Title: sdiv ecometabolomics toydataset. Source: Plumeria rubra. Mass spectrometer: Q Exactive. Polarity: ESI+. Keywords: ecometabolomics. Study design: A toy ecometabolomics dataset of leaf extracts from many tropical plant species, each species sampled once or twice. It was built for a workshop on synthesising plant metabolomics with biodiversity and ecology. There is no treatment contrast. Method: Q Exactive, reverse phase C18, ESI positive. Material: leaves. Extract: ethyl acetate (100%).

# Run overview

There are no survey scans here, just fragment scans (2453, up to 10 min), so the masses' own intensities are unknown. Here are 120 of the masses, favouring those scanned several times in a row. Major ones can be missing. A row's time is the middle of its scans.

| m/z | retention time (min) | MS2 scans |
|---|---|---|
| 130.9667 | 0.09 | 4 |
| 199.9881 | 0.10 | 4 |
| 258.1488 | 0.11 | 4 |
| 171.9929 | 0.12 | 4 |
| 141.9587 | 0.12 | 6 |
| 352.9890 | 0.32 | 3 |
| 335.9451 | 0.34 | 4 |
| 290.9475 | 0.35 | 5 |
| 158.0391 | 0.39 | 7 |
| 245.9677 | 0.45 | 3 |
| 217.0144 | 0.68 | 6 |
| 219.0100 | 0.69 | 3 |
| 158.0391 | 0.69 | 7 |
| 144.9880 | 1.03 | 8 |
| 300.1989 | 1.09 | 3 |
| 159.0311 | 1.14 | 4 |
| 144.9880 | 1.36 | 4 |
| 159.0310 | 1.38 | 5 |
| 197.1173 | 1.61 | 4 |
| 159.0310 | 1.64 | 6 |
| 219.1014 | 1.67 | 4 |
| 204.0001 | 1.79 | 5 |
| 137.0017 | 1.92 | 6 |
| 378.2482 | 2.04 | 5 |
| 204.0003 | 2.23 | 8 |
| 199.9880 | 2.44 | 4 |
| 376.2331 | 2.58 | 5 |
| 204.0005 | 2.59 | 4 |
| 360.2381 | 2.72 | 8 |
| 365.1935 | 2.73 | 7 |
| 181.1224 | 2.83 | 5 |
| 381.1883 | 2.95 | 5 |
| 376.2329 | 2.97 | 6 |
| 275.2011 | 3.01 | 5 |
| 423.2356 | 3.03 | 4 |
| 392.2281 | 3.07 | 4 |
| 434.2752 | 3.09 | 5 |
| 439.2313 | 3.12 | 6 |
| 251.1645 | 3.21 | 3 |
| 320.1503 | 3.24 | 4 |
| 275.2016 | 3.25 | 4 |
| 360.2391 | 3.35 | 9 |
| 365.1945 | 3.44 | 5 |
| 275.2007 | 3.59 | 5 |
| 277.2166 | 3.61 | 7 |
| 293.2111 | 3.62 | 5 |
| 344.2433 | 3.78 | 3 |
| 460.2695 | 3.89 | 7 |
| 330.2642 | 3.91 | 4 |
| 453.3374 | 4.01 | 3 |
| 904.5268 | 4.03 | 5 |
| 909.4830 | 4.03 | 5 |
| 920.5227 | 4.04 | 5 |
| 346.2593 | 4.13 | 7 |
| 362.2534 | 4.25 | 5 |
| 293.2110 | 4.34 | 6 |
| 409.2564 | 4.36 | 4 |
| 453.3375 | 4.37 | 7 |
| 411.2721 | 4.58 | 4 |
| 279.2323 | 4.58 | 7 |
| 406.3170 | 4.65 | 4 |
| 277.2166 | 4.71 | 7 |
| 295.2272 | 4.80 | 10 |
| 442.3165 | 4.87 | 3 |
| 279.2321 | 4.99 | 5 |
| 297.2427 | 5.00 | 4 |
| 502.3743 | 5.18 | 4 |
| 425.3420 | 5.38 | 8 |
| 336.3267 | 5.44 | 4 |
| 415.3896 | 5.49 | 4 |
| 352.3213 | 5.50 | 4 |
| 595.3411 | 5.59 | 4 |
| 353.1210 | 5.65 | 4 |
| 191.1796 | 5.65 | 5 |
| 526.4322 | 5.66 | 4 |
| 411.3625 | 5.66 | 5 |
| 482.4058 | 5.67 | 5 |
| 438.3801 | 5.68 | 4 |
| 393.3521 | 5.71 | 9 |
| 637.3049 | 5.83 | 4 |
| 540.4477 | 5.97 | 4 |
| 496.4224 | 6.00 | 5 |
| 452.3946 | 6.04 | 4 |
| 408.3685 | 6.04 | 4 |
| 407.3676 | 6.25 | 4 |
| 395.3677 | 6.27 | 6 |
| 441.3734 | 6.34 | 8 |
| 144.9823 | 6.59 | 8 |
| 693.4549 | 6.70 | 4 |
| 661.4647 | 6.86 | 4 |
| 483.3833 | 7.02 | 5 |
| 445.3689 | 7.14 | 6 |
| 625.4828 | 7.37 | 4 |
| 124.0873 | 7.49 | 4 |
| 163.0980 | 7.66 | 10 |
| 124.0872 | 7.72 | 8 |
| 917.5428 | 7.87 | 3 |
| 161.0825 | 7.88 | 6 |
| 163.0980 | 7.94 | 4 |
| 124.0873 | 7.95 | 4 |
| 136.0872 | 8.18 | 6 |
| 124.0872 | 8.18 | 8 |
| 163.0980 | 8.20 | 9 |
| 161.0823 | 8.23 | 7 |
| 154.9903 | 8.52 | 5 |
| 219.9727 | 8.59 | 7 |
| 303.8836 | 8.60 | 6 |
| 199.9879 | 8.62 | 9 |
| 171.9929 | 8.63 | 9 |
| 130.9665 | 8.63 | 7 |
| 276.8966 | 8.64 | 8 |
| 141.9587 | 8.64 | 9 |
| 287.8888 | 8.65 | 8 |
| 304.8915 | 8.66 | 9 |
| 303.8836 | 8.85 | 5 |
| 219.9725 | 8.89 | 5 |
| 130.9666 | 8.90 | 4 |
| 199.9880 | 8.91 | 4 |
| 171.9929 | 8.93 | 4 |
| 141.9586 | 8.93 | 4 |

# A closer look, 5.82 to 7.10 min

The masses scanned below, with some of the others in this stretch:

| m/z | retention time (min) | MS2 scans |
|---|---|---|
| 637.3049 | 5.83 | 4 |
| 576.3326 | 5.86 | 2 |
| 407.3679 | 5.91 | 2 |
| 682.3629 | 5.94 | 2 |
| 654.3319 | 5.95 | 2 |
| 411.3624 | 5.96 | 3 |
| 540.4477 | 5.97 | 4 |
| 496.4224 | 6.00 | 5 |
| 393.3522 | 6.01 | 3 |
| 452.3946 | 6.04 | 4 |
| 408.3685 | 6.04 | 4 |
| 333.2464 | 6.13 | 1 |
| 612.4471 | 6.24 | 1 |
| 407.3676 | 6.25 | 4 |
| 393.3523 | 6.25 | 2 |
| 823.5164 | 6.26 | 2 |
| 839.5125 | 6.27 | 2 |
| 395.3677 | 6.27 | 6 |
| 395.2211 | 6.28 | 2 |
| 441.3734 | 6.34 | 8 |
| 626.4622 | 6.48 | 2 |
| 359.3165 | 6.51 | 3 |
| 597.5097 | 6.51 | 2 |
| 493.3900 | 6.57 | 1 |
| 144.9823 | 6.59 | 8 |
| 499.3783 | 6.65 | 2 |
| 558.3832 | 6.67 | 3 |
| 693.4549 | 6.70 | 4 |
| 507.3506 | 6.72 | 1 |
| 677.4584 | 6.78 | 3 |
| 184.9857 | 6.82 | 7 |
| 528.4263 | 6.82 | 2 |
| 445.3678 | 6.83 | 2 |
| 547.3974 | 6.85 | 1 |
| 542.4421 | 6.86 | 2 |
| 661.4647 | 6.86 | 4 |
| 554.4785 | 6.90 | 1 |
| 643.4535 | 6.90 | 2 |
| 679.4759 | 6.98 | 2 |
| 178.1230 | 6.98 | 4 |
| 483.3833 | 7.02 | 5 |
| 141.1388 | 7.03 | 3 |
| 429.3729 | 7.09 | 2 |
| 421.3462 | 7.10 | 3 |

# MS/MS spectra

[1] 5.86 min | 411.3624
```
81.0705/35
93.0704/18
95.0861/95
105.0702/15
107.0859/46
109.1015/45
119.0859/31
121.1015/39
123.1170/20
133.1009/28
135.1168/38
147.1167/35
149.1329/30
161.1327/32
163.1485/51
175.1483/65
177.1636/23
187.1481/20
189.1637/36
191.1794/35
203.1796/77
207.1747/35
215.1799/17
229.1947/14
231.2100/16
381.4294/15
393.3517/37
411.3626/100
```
Ion formula C29H47O+; adduct and structure open. Estimated probability 1.00. Likely class: Prenol lipids.
Assigned peaks: m/z 81.0705 C6H9+; m/z 93.0704 C7H9+; m/z 95.0861 C7H11+; m/z 105.0702 C8H9+; m/z 107.0859 C8H11+; m/z 109.1015 C8H13+; m/z 119.0859 C9H11+; m/z 121.1015 C9H13+; m/z 123.1170 C9H15+; m/z 133.1009 C10H13+; m/z 135.1168 C10H15+; m/z 147.1167 C11H15+; m/z 149.1329 C11H17+; m/z 161.1327 C12H17+; m/z 163.1485 C12H19+; m/z 175.1483 C13H19+; m/z 177.1636 C13H21+; m/z 187.1481 C14H19+; m/z 189.1637 C14H21+; m/z 191.1794 C14H23+; m/z 203.1796 C15H23+; m/z 207.1747 C14H23O+; m/z 215.1799 C16H23+ (loss of C13H24O); m/z 229.1947 C17H25+ (loss of C12H22O); m/z 231.2100 C17H27+ (loss of C12H20O); m/z 393.3517 C29H45+ (loss of H2O); m/z 411.3626 precursor

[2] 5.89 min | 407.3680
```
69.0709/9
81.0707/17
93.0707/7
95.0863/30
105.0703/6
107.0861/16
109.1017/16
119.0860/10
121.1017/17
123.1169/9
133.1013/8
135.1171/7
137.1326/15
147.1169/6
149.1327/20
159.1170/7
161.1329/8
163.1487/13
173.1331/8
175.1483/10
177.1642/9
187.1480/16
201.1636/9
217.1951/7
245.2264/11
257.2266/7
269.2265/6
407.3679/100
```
Ion formula C30H47+; adduct and structure open. Estimated probability 0.97.
Assigned peaks: m/z 69.0709 C5H9+; m/z 81.0707 C6H9+; m/z 93.0707 C7H9+; m/z 95.0863 C7H11+; m/z 105.0703 C8H9+; m/z 107.0861 C8H11+; m/z 109.1017 C8H13+; m/z 119.0860 C9H11+; m/z 121.1017 C9H13+; m/z 123.1169 C9H15+; m/z 133.1013 C10H13+; m/z 135.1171 C10H15+; m/z 137.1326 C10H17+; m/z 147.1169 C11H15+; m/z 149.1327 C11H17+; m/z 159.1170 C12H15+; m/z 161.1329 C12H17+; m/z 163.1487 C12H19+; m/z 173.1331 C13H17+; m/z 175.1483 C13H19+; m/z 177.1642 C13H21+; m/z 187.1480 C14H19+; m/z 201.1636 C15H21+; m/z 217.1951 C16H25+ (loss of C14H22); m/z 245.2264 C18H29+ (loss of C12H18); m/z 257.2266 C19H29+ (loss of C11H18); m/z 269.2265 C20H29+ (loss of C10H18); m/z 407.3679 precursor

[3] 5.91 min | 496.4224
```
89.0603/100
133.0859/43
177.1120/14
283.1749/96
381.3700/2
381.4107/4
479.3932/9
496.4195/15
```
Likely formula C26H54O7 ([M+NH4]+, ion C26H58NO7+). Estimated probability 0.91. Likely class: Organooxygen compounds.
Assigned peaks: m/z 283.1749 C12H27O7+; m/z 479.3932 C26H55O7+ (loss of NH3); m/z 496.4195 precursor

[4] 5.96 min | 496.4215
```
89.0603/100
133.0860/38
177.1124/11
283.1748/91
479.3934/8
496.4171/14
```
Likely formula C26H54O7 ([M+NH4]+, ion C26H58NO7+). Estimated probability 0.92. Likely class: Organooxygen compounds.
Assigned peaks: m/z 283.1748 C12H27O7+; m/z 479.3934 C26H55O7+ (loss of NH3); m/z 496.4171 precursor

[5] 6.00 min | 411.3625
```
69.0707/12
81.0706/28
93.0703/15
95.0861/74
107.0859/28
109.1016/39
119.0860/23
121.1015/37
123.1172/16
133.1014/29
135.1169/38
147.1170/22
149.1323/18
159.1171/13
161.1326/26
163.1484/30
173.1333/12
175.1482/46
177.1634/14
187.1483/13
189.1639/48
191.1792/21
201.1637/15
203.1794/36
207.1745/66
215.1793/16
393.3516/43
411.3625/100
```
Ion formula C29H47O+; adduct and structure open. Estimated probability 1.00. Likely class: Prenol lipids.
Assigned peaks: m/z 69.0707 C5H9+; m/z 81.0706 C6H9+; m/z 93.0703 C7H9+; m/z 95.0861 C7H11+; m/z 107.0859 C8H11+; m/z 109.1016 C8H13+; m/z 119.0860 C9H11+; m/z 121.1015 C9H13+; m/z 123.1172 C9H15+; m/z 133.1014 C10H13+; m/z 135.1169 C10H15+; m/z 147.1170 C11H15+; m/z 149.1323 C11H17+; m/z 159.1171 C12H15+; m/z 161.1326 C12H17+; m/z 163.1484 C12H19+; m/z 173.1333 C13H17+; m/z 175.1482 C13H19+; m/z 177.1634 C13H21+; m/z 187.1483 C14H19+; m/z 189.1639 C14H21+; m/z 191.1792 C14H23+; m/z 201.1637 C15H21+; m/z 203.1794 C15H23+; m/z 207.1745 C14H23O+; m/z 215.1793 C16H23+ (loss of C13H24O); m/z 393.3516 C29H45+ (loss of H2O); m/z 411.3625 precursor

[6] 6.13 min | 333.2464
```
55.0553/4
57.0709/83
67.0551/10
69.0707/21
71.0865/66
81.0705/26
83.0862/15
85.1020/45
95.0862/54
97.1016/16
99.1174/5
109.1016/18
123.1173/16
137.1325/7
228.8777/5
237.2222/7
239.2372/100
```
Formula candidates: C18H37O3S+ 0.78. Top candidate: [M+H]+ of C18H36O3S. Under C18H37O3S+: assigned ions: 239.2372 C16H31O+, 237.2222 C16H29O+, 137.1325 C10H17+, 123.1173 C9H15+, 109.1016 C8H13+, 99.1174 C7H15+, 97.1016 C7H13+, 95.0862 C7H11+, 85.1020 C6H13+, 83.0862 C6H11+, 81.0705 C6H9+, 71.0865 C5H11+, 69.0707 C5H9+, 67.0551 C5H7+, 57.0709 C4H9+. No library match.

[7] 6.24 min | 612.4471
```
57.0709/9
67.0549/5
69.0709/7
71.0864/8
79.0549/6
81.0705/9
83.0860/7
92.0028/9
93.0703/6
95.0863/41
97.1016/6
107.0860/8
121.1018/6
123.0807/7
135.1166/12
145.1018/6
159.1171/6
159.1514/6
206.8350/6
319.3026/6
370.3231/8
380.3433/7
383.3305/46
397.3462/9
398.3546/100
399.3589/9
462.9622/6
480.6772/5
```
Low-mass fragments fit 159.1171 C12H15+, 145.1018 C11H13+, 135.1166 C10H15+, 121.1018 C9H13+, 107.0860 C8H11+, 97.1016 C7H13+, 95.0863 C7H11+, 93.0703 C7H9+, 83.0860 C6H11+, 81.0705 C6H9+, 79.0549 C6H7+, 71.0864 C5H11+, 69.0709 C5H9+, 57.0709 C4H9+. No confident formula. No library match.

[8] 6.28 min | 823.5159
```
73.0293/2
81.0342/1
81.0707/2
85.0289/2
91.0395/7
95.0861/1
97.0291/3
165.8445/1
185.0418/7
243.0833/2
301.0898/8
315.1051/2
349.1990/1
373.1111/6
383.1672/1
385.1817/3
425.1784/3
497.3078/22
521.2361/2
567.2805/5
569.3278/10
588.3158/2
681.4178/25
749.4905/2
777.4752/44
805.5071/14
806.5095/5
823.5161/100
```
Mass differences fit H2O to 805.5071, C2H6O to 777.4752. Low-mass fragments fit 97.0291 C5H5O2+, 91.0395 C3H7O3+. No confident formula. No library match.

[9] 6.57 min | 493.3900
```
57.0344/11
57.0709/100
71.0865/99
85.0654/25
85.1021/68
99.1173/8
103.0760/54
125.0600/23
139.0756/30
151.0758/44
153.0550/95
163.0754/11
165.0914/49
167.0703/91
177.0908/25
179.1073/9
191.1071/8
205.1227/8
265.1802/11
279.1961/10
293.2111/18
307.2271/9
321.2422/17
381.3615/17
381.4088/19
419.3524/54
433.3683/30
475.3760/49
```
Mass differences fit C2H4O2 to 433.3683. Low-mass fragments fit 103.0760 C5H11O2+, 99.1173 C7H15+, 85.1021 C6H13+, 85.0654 C5H9O+, 71.0865 C5H11+, 57.0709 C4H9+, 57.0344 C3H5O+. No confident formula. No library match.

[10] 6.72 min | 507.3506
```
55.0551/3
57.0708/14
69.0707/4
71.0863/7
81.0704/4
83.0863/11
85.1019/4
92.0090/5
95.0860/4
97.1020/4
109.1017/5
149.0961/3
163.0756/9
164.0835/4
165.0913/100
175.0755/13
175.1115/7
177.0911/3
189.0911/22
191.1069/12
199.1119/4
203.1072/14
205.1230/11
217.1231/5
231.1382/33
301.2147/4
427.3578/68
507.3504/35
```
Formula candidates: C30H51O4S+ 0.61. Under C30H51O4S+: peaks explained: 427.3578 C29H47O2+, 231.1382 C15H19O2+, 217.1231 C14H17O2+, 205.1230 C13H17O2+, 203.1072 C13H15O2+, 191.1069 C12H15O2+, 189.0911 C12H13O2+, 175.1115 C12H15O+, 175.0755 C11H11O2+, 165.0913 C10H13O2+, 163.0756 C10H11O2+, 109.1017 C8H13+, 97.1020 C7H13+, 85.1019 C6H13+, 83.0863 C6H11+, 81.0704 C6H9+, 71.0863 C5H11+, 69.0707 C5H9+, 57.0708 C4H9+. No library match.

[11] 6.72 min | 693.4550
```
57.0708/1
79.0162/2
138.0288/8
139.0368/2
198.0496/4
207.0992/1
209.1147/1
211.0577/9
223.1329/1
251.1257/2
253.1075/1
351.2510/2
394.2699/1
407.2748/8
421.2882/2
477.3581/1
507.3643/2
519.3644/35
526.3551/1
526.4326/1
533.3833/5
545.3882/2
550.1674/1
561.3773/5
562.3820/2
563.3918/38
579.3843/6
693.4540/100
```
Tentative composition C37H66NaO10+. Another ion of the same compound would help confirm this. Estimated probability 0.57.
Assigned peaks: m/z 79.0162 C3H4NaO+; m/z 139.0368 C5H8NaO3+; m/z 211.0577 C8H12NaO5+; m/z 251.1257 C12H20NaO4+; m/z 351.2510 C19H36NaO4+; m/z 507.3643 C28H52NaO6+ (loss of C9H14O4); m/z 519.3644 C29H52NaO6+ (loss of C8H14O4); m/z 561.3773 C31H54NaO7+ (loss of C6H12O3); m/z 563.3918 C31H56NaO7+ (loss of C6H10O3); m/z 579.3843 C31H56NaO8+ (loss of C6H10O2); m/z 693.4540 precursor

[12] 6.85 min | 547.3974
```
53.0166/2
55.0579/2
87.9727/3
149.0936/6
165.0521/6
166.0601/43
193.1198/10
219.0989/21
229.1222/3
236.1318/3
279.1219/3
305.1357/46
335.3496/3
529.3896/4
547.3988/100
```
Formula candidates: C31H56NaO6+ 0.42. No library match.

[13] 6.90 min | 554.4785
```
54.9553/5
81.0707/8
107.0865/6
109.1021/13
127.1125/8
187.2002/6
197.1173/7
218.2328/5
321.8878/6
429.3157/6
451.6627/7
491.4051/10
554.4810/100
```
Tentative composition C33H64NO5+.

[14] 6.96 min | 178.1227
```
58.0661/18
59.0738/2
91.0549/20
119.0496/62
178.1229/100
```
Ion formula C11H16NO+; adduct and structure open. Estimated probability 1.00. Likely class: Benzene and substituted derivatives.
Assigned peaks: m/z 58.0661 C3H8N+ (loss of C8H8O); m/z 91.0549 C7H7+ (loss of C4H9NO); m/z 119.0496 C8H7O+ (loss of C3H9N); m/z 178.1229 precursor
Ranked candidates for C11H16NO [M]+: 0.34 (3-formylphenyl)methyl-trimethylazanium, C[N+](C)(C)Cc1cccc(C=O)c1; 0.27 (2-formylphenyl)methyl-trimethylazanium, C[N+](C)(C)Cc1ccccc1C=O; 0.16 trimethyl(phenacyl)azanium, C[N+](C)(C)CC(=O)c1ccccc1; 0.04 (4-formylphenyl)methyl-trimethylazanium, C[N+](C)(C)Cc1ccc(C=O)cc1; 0.19 none of these

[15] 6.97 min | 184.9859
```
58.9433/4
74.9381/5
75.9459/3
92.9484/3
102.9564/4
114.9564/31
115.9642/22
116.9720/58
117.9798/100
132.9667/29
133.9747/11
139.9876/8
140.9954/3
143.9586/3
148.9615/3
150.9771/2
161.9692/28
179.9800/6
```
Likely inorganic or metal-containing ion. Estimated probability 0.80.

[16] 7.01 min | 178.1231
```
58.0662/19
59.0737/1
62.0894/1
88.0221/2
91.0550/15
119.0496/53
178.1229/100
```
Ion formula C11H16NO+; adduct and structure open. Estimated probability 1.00. Likely class: Benzene and substituted derivatives.
Assigned peaks: m/z 58.0662 C3H8N+ (loss of C8H8O); m/z 91.0550 C7H7+ (loss of C4H9NO); m/z 119.0496 C8H7O+ (loss of C3H9N); m/z 178.1229 precursor
Ranked candidates for C11H16NO [M]+: 0.34 (3-formylphenyl)methyl-trimethylazanium, C[N+](C)(C)Cc1cccc(C=O)c1; 0.27 (2-formylphenyl)methyl-trimethylazanium, C[N+](C)(C)Cc1ccccc1C=O; 0.16 trimethyl(phenacyl)azanium, C[N+](C)(C)CC(=O)c1ccccc1; 0.04 (4-formylphenyl)methyl-trimethylazanium, C[N+](C)(C)Cc1ccc(C=O)cc1; 0.19 none of these

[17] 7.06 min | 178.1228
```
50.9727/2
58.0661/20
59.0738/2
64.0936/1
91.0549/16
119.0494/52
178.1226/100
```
Ion formula C11H16NO+; adduct and structure open. Estimated probability 1.00. Likely class: Benzene and substituted derivatives.
Assigned peaks: m/z 58.0661 C3H8N+ (loss of C8H8O); m/z 91.0549 C7H7+ (loss of C4H9NO); m/z 119.0494 C8H7O+ (loss of C3H9N); m/z 178.1226 precursor
Ranked candidates for C11H16NO [M]+: 0.34 (3-formylphenyl)methyl-trimethylazanium, C[N+](C)(C)Cc1cccc(C=O)c1; 0.27 (2-formylphenyl)methyl-trimethylazanium, C[N+](C)(C)Cc1ccccc1C=O; 0.16 trimethyl(phenacyl)azanium, C[N+](C)(C)CC(=O)c1ccccc1; 0.04 (4-formylphenyl)methyl-trimethylazanium, C[N+](C)(C)Cc1ccc(C=O)cc1; 0.19 none of these

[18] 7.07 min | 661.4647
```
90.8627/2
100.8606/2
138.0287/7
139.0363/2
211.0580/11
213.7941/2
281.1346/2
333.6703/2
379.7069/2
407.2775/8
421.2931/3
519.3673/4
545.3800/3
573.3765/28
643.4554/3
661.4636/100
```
Likely formula C37H66O8 ([M+Na]+, ion C37H66NaO8+). A better scan would help confirm this. Estimated probability 0.75.
Assigned peaks: m/z 139.0363 C5H8NaO3+; m/z 211.0580 C8H12NaO5+; m/z 545.3800 C31H54NaO6+ (loss of C6H12O2); m/z 573.3765 C32H54NaO7+ (loss of C5H12O); m/z 643.4554 C37H64NaO7+ (loss of H2O); m/z 661.4636 precursor
Ranked candidates for C37H66O8 [M+Na]+: 0.07 CCCCCCCCCCCCCCCC(=O)OCC(O)COC(=O)CC=CCC1C(O)CC(O)C1C=CC(O)CCCCC; 0.05 Bullatalicin, CCCCCCCCCCC(O)C1CCC(C(O)CCC(O)C2CCC(CCCCCCCC(O)CC3=CC(C)OC3=O)O2)O1; 0.03 CCCCCCCCCCCCCCCC(=O)OC(CO)COC(=O)CC=CCC1C(O)CC(O)C1C=CC(O)CCCCC; 0.85 none of these

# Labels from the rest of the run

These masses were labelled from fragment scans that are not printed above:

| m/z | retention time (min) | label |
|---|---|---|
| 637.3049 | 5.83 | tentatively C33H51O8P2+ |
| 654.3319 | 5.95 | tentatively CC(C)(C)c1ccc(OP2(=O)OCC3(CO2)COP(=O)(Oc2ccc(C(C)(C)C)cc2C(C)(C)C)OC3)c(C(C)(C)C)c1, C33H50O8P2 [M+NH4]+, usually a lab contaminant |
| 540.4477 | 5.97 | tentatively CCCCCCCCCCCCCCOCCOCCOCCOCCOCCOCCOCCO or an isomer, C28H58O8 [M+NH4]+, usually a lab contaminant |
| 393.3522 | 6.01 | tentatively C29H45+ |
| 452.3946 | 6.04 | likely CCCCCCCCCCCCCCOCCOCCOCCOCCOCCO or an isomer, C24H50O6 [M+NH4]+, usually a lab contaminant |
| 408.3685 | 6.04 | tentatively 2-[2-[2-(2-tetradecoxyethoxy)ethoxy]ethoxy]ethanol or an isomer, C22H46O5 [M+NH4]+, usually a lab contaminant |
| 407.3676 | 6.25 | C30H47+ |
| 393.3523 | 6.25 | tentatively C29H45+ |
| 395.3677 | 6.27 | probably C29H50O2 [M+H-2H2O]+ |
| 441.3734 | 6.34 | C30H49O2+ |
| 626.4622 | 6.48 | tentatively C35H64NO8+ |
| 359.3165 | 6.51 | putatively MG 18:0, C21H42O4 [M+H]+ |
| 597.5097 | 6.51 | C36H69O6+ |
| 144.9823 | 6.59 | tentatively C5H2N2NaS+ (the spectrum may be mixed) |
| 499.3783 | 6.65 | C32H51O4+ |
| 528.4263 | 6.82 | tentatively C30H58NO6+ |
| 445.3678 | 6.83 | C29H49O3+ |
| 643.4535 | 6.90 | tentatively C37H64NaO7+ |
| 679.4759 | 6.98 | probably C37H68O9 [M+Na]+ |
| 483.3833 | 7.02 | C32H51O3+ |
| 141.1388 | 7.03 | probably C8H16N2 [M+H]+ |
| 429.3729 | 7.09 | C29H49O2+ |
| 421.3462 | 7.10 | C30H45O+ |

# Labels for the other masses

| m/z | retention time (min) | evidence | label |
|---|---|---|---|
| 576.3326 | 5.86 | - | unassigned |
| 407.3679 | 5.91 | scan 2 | C30H47+ |
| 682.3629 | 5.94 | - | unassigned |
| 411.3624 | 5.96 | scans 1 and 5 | C29H47O+ |
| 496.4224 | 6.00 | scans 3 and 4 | probably C26H54O7 [M+NH4]+, in a PEG-type series, so probably a contaminant |
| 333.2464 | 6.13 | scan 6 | unassigned |
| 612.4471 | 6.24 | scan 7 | unassigned |
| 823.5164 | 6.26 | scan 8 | unassigned |
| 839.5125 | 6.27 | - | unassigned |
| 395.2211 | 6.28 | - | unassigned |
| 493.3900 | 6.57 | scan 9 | unassigned |
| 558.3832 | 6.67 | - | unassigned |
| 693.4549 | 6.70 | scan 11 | tentatively C37H66NaO10+ |
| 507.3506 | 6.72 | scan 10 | unassigned |
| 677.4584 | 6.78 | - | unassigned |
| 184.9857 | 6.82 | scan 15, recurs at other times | probably an inorganic or metal-containing ion (perhaps background, or a peak's tail) |
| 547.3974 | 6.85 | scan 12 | unassigned |
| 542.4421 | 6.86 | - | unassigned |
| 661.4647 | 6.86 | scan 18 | probably C37H66O8 [M+Na]+ |
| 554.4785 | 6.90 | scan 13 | tentatively C33H64NO5+ |
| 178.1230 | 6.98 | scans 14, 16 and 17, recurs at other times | C11H16NO+ (perhaps background, or a peak's tail) |